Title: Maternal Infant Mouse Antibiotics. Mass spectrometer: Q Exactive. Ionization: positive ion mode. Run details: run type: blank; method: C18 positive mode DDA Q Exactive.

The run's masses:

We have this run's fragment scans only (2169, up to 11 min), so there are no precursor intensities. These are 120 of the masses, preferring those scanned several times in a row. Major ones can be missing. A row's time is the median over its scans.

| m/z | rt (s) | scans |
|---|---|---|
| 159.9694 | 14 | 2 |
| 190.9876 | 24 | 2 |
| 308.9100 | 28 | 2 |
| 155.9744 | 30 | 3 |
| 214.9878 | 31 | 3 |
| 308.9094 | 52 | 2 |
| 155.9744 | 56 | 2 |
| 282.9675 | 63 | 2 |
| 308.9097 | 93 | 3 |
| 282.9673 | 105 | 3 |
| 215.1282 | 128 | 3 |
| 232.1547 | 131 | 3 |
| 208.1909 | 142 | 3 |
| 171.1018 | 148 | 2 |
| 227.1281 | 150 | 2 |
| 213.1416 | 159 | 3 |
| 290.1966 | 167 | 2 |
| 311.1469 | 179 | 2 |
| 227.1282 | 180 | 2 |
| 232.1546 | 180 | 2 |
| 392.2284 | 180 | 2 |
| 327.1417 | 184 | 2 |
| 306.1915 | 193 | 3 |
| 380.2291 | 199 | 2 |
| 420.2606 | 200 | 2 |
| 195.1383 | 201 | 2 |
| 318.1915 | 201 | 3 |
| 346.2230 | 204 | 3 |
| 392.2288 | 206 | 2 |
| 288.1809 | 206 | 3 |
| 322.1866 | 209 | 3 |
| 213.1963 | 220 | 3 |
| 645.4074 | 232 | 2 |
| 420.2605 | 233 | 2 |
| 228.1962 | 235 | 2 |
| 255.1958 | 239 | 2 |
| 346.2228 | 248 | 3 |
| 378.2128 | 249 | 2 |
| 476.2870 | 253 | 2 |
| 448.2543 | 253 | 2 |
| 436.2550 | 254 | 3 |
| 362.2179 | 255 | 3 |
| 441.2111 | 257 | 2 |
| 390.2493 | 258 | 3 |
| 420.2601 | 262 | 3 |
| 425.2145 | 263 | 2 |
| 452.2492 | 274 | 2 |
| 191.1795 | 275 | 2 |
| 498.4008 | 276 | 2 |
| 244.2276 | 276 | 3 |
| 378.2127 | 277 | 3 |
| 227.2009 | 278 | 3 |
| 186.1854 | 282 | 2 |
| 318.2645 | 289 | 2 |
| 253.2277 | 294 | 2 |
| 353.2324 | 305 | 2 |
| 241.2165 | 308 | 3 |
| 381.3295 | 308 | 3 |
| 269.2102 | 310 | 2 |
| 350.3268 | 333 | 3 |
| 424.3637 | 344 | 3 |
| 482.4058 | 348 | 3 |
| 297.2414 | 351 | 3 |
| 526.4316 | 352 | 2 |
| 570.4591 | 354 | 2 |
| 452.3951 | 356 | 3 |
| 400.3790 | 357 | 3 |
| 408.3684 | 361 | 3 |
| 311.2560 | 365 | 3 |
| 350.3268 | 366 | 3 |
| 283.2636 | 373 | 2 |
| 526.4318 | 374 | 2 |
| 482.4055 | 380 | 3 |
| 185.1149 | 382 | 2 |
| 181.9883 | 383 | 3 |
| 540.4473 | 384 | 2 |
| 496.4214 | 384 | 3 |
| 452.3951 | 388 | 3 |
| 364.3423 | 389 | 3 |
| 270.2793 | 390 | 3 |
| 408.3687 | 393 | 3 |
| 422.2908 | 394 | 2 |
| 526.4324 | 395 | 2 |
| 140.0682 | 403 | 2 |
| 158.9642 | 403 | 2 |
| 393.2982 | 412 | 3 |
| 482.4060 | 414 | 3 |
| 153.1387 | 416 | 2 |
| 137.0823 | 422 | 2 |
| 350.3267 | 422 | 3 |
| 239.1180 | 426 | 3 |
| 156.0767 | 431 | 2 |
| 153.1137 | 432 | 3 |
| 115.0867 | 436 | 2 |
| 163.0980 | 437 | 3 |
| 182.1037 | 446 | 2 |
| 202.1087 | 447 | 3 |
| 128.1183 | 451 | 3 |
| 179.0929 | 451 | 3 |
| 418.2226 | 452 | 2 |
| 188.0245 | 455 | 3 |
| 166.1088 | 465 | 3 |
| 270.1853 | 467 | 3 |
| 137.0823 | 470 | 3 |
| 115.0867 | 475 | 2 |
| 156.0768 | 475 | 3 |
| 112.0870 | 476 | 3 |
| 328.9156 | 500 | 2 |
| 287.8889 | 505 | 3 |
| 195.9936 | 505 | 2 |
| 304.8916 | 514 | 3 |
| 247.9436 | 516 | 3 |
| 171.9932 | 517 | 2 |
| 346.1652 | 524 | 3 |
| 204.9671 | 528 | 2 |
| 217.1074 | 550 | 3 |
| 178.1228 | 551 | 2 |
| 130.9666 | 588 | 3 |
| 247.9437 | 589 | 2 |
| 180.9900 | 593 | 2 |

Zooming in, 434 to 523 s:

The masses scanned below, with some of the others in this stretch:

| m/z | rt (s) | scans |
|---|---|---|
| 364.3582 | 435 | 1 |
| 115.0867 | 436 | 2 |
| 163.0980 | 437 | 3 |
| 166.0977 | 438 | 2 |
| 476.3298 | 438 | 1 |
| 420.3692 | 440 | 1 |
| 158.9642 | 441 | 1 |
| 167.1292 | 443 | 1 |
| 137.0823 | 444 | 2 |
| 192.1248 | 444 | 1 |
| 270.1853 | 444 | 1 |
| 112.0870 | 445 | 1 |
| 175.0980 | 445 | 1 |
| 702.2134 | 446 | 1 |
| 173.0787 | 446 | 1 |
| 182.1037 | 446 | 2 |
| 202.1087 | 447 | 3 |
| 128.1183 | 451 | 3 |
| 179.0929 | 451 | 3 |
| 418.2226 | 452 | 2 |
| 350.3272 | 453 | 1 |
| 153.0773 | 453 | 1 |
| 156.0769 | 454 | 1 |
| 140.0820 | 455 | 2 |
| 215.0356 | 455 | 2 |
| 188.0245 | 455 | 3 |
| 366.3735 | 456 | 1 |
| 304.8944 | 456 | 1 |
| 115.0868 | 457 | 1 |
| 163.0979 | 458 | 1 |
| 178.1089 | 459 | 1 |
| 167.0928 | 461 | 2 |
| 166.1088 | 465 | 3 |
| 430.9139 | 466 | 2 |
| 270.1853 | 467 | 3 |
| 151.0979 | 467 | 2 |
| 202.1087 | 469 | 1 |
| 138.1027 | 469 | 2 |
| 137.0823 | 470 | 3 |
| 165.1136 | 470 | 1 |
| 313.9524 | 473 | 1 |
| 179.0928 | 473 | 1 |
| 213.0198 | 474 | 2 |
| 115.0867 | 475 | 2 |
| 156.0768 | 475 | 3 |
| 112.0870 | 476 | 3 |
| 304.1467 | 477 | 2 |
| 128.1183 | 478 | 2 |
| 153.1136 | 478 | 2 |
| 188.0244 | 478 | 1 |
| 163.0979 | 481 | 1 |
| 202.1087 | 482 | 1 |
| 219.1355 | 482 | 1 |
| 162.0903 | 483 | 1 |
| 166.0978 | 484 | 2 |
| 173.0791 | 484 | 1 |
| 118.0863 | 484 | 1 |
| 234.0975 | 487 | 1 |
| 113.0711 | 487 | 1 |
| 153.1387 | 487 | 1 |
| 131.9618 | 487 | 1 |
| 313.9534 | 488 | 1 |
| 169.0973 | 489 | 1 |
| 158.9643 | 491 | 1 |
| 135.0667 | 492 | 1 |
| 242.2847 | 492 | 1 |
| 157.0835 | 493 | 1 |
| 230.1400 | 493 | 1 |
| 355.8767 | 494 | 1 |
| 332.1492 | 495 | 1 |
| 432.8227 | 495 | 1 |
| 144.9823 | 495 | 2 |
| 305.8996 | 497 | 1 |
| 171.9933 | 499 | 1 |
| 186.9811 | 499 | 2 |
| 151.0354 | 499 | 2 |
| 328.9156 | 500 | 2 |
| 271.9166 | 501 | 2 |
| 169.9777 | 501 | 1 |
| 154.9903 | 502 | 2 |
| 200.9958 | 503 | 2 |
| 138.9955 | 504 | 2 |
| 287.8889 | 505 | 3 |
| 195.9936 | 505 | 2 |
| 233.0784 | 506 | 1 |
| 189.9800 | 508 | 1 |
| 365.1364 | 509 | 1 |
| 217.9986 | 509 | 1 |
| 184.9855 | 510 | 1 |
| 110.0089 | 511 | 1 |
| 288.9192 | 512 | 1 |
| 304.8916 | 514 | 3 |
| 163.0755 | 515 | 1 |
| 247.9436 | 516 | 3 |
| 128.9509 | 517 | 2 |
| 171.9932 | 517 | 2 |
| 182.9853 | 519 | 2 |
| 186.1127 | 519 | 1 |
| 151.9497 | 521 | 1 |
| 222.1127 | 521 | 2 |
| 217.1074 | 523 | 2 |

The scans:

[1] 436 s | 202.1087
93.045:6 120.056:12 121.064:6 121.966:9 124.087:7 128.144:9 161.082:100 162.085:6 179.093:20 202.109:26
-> The ion is C10H12N5+. Confidence 0.99.
Peak assignments: m/z 93.045 C5H5N2+; m/z 120.056 C6H6N3+; m/z 124.087 C6H10N3+; m/z 161.082 C8H9N4+; m/z 202.109 C10H12N5+ (precursor)

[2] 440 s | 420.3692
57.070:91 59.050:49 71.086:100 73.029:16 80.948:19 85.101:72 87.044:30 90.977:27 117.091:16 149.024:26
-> Ion C23H50NO5+, likely [M+NH4]+ of C23H46O5; structure open. Confidence 0.93.
Peak assignments: m/z 57.070 C4H9+; m/z 59.050 C3H7O+; m/z 71.086 C5H11+; m/z 73.029 C3H5O2+; m/z 85.101 C6H13+; m/z 87.044 C4H7O2+; m/z 117.091 C6H13O2+

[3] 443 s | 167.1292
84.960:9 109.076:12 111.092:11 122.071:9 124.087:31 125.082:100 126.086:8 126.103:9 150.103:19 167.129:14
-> The ion is C8H15N4+. Confidence 1.00.
Peak assignments: m/z 109.076 C6H9N2+; m/z 111.092 C6H11N2+; m/z 122.071 C6H8N3+; m/z 124.087 C6H10N3+; m/z 125.082 C5H9N4+; m/z 126.103 C6H12N3+; m/z 150.103 C8H12N3+; m/z 167.129 C8H15N4+ (precursor)

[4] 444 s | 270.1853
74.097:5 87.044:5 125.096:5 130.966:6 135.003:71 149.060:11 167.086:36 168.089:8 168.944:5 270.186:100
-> Small ions: 125.096 C8H13O+, 74.097 C4H12N+. No confident formula. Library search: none.

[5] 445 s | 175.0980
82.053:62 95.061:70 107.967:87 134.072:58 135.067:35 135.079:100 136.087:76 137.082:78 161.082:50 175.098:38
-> The ion is C9H11N4+. Confidence 0.94.
Peak assignments: m/z 95.061 C5H7N2+; m/z 134.072 C7H8N3+; m/z 135.067 C6H7N4+; m/z 135.079 C7H9N3+•; m/z 136.087 C7H10N3+; m/z 137.082 C6H9N4+; m/z 161.082 C8H9N4+; m/z 175.098 C9H11N4+ (precursor)

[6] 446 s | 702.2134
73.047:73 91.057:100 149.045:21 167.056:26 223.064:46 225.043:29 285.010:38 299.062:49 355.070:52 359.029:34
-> Reads as siloxane background ion. Confidence 0.95.

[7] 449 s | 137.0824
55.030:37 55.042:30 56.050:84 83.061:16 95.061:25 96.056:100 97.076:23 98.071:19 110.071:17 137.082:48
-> The ion is C6H9N4+. Confidence 0.99.
Peak assignments: m/z 55.030 C2H3N2+; m/z 56.050 C3H6N+; m/z 83.061 C4H7N2+; m/z 95.061 C5H7N2+; m/z 96.056 C4H6N3+; m/z 97.076 C5H9N2+; m/z 98.071 C4H8N3+; m/z 110.071 C5H8N3+; m/z 137.082 C6H9N4+ (precursor)

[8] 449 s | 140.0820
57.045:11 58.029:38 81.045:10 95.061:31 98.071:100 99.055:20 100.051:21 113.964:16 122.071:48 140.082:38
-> The ion is C6H10N3O+. Confidence 0.99.
Peak assignments: m/z 57.045 C2H5N2+; m/z 58.029 C2H4NO+; m/z 81.045 C4H5N2+; m/z 95.061 C5H7N2+; m/z 98.071 C4H8N3+; m/z 99.055 C4H7N2O+; m/z 100.051 C3H6N3O+; m/z 122.071 C6H8N3+; m/z 140.082 C6H10N3O+ (precursor)

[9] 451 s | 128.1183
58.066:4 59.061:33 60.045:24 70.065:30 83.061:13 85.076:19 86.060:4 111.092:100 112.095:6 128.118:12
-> The ion is C6H14N3+. Confidence 1.00.
Peak assignments: m/z 58.066 C3H8N+; m/z 59.061 C2H7N2+; m/z 70.065 C4H8N+; m/z 83.061 C4H7N2+; m/z 85.076 C4H9N2+; m/z 111.092 C6H11N2+; m/z 128.118 C6H14N3+ (precursor)
Chance of each structure for C6H13N3 [M+H]+: 2-(2-methyl-4,5-dihydroimidazol-1-yl)ethanamine, CC1=NCCN1CCN: 10%; something else: 90%

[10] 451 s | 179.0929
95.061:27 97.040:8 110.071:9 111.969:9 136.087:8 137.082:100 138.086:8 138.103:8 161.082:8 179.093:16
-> The ion is C8H11N4O+. Confidence 0.96.
Peak assignments: m/z 95.061 C5H7N2+; m/z 97.040 C4H5N2O+; m/z 110.071 C5H8N3+; m/z 136.087 C7H10N3+; m/z 137.082 C6H9N4+; m/z 161.082 C8H9N4+; m/z 179.093 C8H11N4O+ (precursor)

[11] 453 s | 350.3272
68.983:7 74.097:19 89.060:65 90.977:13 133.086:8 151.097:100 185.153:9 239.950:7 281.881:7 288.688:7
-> Ion C19H44NO4+, likely [M+NH4]+ of C19H40O4; structure open. Confidence 0.90. Likely class: Organooxygen compounds.
Peak assignments: m/z 151.097 C6H15O4+; m/z 185.153 C11H21O2+
Chance of each structure for C19H40O4 [M+NH4]+: 2-[2-(2-tridecoxyethoxy)ethoxy]ethanol, CCCCCCCCCCCCCOCCOCCOCCO: 50%; 2-[2-(2-tridecan-2-yloxyethoxy)ethoxy]ethanol, CCCCCCCCCCCC(C)OCCOCCOCCO: 9%; something else: 41%

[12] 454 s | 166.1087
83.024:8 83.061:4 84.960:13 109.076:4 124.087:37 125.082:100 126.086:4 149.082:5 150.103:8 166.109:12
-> The ion is C7H12N5+. Confidence 1.00.
Peak assignments: m/z 83.061 C4H7N2+; m/z 109.076 C6H9N2+; m/z 124.087 C6H10N3+; m/z 125.082 C5H9N4+; m/z 149.082 C7H9N4+; m/z 166.109 C7H12N5+ (precursor)

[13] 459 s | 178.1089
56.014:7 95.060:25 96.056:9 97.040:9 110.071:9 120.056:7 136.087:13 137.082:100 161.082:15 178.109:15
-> The ion is C8H12N5+. Confidence 1.00.
Peak assignments: m/z 95.060 C5H7N2+; m/z 96.056 C4H6N3+; m/z 110.071 C5H8N3+; m/z 120.056 C6H6N3+; m/z 136.087 C7H10N3+; m/z 137.082 C6H9N4+; m/z 161.082 C8H9N4+; m/z 178.109 C8H12N5+ (precursor)

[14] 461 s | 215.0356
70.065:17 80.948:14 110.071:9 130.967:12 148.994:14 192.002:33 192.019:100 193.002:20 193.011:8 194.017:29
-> Likely iron adduct ion: FeC6H13N3O2+. Confidence 0.86.

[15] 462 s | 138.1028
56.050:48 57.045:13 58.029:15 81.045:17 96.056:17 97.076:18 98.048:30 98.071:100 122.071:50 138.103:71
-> The ion is C7H12N3+. Confidence 1.00.
Peak assignments: m/z 56.050 C3H6N+; m/z 57.045 C2H5N2+; m/z 81.045 C4H5N2+; m/z 96.056 C4H6N3+; m/z 97.076 C5H9N2+; m/z 98.071 C4H8N3+; m/z 122.071 C6H8N3+; m/z 138.103 C7H12N3+ (precursor)

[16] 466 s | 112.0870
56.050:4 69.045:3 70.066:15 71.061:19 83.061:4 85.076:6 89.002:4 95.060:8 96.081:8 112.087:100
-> The ion is C5H10N3+. Confidence 1.00.
Peak assignments: m/z 56.050 C3H6N+; m/z 69.045 C3H5N2+; m/z 70.066 C4H8N+; m/z 71.061 C3H7N2+; m/z 83.061 C4H7N2+; m/z 85.076 C4H9N2+; m/z 95.060 C5H7N2+; m/z 112.087 C5H10N3+ (precursor)

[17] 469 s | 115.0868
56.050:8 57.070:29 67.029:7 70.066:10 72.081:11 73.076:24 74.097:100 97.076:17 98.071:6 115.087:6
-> Ion C5H11N2O+, likely [M+H]+ of C5H10N2O; structure open.

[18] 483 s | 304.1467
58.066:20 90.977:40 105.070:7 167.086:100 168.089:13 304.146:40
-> Small ions: 105.070 C8H9+, 58.066 C3H8N+. No confident formula. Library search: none.

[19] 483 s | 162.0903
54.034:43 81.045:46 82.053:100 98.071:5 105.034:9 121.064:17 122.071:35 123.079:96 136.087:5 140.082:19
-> Small ions: 122.071 C6H8N3+, 54.034 C3H4N+. No confident formula. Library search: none.

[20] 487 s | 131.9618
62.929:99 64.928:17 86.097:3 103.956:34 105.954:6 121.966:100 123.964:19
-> Reads as inorganic or metal-containing ion. Confidence 0.80.

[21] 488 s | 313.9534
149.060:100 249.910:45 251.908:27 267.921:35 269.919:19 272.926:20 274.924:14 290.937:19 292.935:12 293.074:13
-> Reads as inorganic or metal-containing ion. Confidence 0.80.

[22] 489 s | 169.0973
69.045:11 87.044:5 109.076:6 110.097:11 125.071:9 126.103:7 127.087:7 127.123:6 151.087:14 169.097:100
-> Ion C8H13N2O2+, likely [M+H]+ of C8H12N2O2; structure open. Confidence 0.74.
Peak assignments: m/z 69.045 C3H5N2+; m/z 87.044 C4H7O2+; m/z 109.076 C6H9N2+; m/z 110.097 C7H12N+; m/z 125.071 C6H9N2O+; m/z 127.087 C6H11N2O+; m/z 151.087 C8H11N2O+; m/z 169.097 C8H13N2O2+ (precursor)

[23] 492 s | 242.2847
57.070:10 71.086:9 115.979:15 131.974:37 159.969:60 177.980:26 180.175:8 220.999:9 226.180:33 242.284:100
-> Best ion formula, uncertain: C16H36N+. Some main peaks are unassigned, so the spectrum may be mixed.

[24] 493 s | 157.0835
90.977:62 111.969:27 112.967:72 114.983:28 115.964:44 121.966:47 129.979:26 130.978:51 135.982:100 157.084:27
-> No confident formula. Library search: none.

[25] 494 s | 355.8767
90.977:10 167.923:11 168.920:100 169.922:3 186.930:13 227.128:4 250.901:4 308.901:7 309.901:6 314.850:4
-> Reads as inorganic or metal-containing ion. Confidence 0.80.

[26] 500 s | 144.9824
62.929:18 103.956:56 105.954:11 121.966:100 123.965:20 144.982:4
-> Reads as inorganic or metal-containing ion. Confidence 0.80.

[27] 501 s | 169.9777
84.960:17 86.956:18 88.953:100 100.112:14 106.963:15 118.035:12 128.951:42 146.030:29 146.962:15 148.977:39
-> Likely iron adduct ion: FeC4H6N2O2+. A better scan would help confirm this. Confidence 0.95.

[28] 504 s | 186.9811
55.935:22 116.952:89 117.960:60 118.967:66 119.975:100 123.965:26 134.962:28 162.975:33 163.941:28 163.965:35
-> Reads as inorganic or metal-containing ion. Confidence 0.80.

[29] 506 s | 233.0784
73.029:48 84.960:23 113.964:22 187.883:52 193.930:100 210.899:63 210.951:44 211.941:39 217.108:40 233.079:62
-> The ion is C11H14NaO4+. Another ion of the same compound would help confirm this. Some main peaks are unassigned, so the spectrum may be mixed.

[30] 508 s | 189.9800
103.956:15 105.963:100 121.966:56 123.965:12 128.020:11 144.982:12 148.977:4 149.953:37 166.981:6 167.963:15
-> Reads as inorganic or metal-containing ion. Confidence 0.80.

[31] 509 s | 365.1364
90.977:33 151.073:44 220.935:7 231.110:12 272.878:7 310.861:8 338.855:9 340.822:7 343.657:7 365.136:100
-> Best ion formula, uncertain: C20H22NaO5+. Another ion of the same compound would help confirm this.

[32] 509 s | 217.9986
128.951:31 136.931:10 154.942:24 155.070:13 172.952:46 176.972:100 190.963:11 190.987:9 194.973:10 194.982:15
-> Reads as inorganic or metal-containing ion. Confidence 0.80.

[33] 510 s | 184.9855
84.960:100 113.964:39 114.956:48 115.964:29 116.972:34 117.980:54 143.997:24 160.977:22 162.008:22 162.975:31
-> Reads as inorganic or metal-containing ion. Confidence 0.80.

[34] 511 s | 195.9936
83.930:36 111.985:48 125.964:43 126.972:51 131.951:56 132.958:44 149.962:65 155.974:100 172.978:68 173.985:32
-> Reads as inorganic or metal-containing ion. Confidence 0.80.

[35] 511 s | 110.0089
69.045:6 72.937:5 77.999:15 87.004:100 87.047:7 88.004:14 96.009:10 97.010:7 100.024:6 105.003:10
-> Likely magnesium adduct ion: MgC3H4NO2+. Confidence 0.94.

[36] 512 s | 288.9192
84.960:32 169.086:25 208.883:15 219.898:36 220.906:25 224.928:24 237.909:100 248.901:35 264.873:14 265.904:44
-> Reads as inorganic or metal-containing ion. Confidence 0.65.

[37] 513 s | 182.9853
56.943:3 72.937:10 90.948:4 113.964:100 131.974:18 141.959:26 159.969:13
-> Reads as inorganic or metal-containing ion. Confidence 0.80.

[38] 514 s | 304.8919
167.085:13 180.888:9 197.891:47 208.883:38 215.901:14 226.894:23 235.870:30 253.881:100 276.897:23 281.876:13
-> Reads as inorganic or metal-containing ion. Confidence 0.80.

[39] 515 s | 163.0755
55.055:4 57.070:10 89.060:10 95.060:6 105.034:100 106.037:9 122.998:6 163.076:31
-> The ion is C10H11O2+. A better scan would help confirm this. Confidence 0.97.
Peak assignments: m/z 55.055 C4H7+; m/z 105.034 C7H5O+; m/z 163.076 C10H11O2+ (precursor)

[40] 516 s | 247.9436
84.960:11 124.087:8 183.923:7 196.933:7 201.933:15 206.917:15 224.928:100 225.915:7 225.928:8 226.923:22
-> Reads as inorganic or metal-containing ion. Confidence 0.80.

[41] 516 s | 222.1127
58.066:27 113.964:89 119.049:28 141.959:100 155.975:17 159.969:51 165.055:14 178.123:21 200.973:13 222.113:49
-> Best ion formula, uncertain: C12H16NO3+. Some main peaks are unassigned, so the spectrum may be mixed.

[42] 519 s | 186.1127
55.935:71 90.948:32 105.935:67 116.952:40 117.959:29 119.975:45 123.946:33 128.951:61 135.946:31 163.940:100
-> Ion C9H16NO3+, likely [M+NH4]+ of C9H12O3; structure open. Some main peaks are unassigned, so the spectrum may be mixed.

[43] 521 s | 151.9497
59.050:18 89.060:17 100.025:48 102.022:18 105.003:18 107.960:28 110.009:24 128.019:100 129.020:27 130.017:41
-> Losses from the precursor: CO2 to 107.960. No confident formula. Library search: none.

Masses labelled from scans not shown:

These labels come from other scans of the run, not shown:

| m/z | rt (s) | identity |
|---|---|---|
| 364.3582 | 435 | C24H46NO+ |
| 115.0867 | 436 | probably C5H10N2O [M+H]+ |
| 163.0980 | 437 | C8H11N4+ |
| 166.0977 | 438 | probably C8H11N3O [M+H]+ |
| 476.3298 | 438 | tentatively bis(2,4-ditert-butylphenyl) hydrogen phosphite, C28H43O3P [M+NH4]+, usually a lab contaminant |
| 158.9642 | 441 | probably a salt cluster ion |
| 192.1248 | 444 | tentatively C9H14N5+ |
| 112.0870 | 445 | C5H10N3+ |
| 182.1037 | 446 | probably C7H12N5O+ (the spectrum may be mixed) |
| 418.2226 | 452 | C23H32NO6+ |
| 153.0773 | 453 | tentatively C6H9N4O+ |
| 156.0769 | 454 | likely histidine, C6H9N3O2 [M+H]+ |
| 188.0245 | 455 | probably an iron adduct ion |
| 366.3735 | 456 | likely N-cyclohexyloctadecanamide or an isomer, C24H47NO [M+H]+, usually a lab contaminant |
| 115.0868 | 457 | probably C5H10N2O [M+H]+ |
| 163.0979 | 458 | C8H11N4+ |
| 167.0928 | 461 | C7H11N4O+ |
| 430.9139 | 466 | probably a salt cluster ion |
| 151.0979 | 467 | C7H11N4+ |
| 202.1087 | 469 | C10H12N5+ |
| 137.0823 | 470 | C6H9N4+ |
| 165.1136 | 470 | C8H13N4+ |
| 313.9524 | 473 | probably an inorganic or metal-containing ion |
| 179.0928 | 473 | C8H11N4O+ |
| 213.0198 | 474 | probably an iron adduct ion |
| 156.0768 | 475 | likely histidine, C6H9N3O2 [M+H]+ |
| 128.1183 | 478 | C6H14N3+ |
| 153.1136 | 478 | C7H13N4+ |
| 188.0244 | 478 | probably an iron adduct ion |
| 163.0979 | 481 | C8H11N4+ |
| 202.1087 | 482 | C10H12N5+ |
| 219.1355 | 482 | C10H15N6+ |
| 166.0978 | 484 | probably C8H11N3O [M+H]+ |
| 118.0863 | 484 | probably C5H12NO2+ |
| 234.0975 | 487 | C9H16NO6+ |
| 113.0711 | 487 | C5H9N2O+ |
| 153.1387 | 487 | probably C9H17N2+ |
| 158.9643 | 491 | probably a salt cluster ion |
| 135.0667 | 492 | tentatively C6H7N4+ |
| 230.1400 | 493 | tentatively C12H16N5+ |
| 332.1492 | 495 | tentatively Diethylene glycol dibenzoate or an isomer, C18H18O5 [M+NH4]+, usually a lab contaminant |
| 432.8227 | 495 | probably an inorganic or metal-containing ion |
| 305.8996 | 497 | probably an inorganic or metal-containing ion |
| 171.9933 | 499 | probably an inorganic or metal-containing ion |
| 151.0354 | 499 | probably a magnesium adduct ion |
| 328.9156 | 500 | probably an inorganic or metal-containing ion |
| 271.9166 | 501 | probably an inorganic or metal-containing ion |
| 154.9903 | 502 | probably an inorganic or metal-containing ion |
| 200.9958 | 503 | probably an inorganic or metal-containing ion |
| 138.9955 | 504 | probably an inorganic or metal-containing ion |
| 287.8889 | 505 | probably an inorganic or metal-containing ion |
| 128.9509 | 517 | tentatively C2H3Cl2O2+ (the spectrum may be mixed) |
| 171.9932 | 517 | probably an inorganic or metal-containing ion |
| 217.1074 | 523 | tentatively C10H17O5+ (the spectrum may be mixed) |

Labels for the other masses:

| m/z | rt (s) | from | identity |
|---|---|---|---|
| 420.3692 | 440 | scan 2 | probably C23H46O5 [M+NH4]+ |
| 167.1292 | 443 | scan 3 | C8H15N4+ |
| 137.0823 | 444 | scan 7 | C6H9N4+ |
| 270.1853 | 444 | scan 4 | unknown |
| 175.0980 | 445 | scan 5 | C9H11N4+ |
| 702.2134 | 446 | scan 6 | probably a siloxane background ion |
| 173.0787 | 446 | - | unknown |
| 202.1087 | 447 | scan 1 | C10H12N5+ |
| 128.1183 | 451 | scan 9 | C6H14N3+ |
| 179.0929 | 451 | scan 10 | C8H11N4O+ |
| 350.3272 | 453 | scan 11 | probably C19H40O4 [M+NH4]+ |
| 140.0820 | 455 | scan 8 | C6H10N3O+ |
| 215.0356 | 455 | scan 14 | probably an iron adduct ion |
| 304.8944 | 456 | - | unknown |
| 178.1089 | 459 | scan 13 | C8H12N5+ |
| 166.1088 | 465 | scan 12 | C7H12N5+ |
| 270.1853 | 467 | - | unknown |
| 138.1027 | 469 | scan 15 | C7H12N3+ |
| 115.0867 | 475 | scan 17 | probably C5H10N2O [M+H]+ |
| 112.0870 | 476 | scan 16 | C5H10N3+ |
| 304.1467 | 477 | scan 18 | unknown |
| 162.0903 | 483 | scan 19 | unknown |
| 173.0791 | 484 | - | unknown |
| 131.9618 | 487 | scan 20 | probably an inorganic or metal-containing ion |
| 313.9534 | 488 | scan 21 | probably an inorganic or metal-containing ion |
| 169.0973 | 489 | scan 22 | probably C8H12N2O2 [M+H]+ |
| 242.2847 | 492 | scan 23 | tentatively C16H36N+ (the spectrum may be mixed) |
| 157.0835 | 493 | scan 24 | unknown |
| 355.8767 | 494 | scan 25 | probably an inorganic or metal-containing ion |
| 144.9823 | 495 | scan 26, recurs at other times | probably an inorganic or metal-containing ion (perhaps background, or a peak's tail) |
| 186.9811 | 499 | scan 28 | probably an inorganic or metal-containing ion |
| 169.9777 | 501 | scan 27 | probably an iron adduct ion |
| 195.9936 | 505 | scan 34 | probably an inorganic or metal-containing ion |
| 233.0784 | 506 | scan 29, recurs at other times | probably C11H14NaO4+ (the spectrum may be mixed) (perhaps background, or a peak's tail) |
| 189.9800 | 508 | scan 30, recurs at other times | probably an inorganic or metal-containing ion (perhaps background, or a peak's tail) |
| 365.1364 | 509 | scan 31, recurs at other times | tentatively C20H22NaO5+ (perhaps background, or a peak's tail) |
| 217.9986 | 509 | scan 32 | probably an inorganic or metal-containing ion |
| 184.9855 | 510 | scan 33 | probably an inorganic or metal-containing ion |
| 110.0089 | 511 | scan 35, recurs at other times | probably a magnesium adduct ion (perhaps background, or a peak's tail) |
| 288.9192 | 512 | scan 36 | probably an inorganic or metal-containing ion |
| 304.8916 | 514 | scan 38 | probably an inorganic or metal-containing ion |
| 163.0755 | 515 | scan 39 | probably C10H11O2+ |
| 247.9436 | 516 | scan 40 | probably an inorganic or metal-containing ion |
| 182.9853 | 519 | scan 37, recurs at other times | probably an inorganic or metal-containing ion (perhaps background, or a peak's tail) |
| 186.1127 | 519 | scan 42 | probably C9H12O3 [M+NH4]+ (the spectrum may be mixed) |
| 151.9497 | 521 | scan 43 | unknown |
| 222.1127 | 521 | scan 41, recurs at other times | tentatively C12H16NO3+ (the spectrum may be mixed) (perhaps background, or a peak's tail) |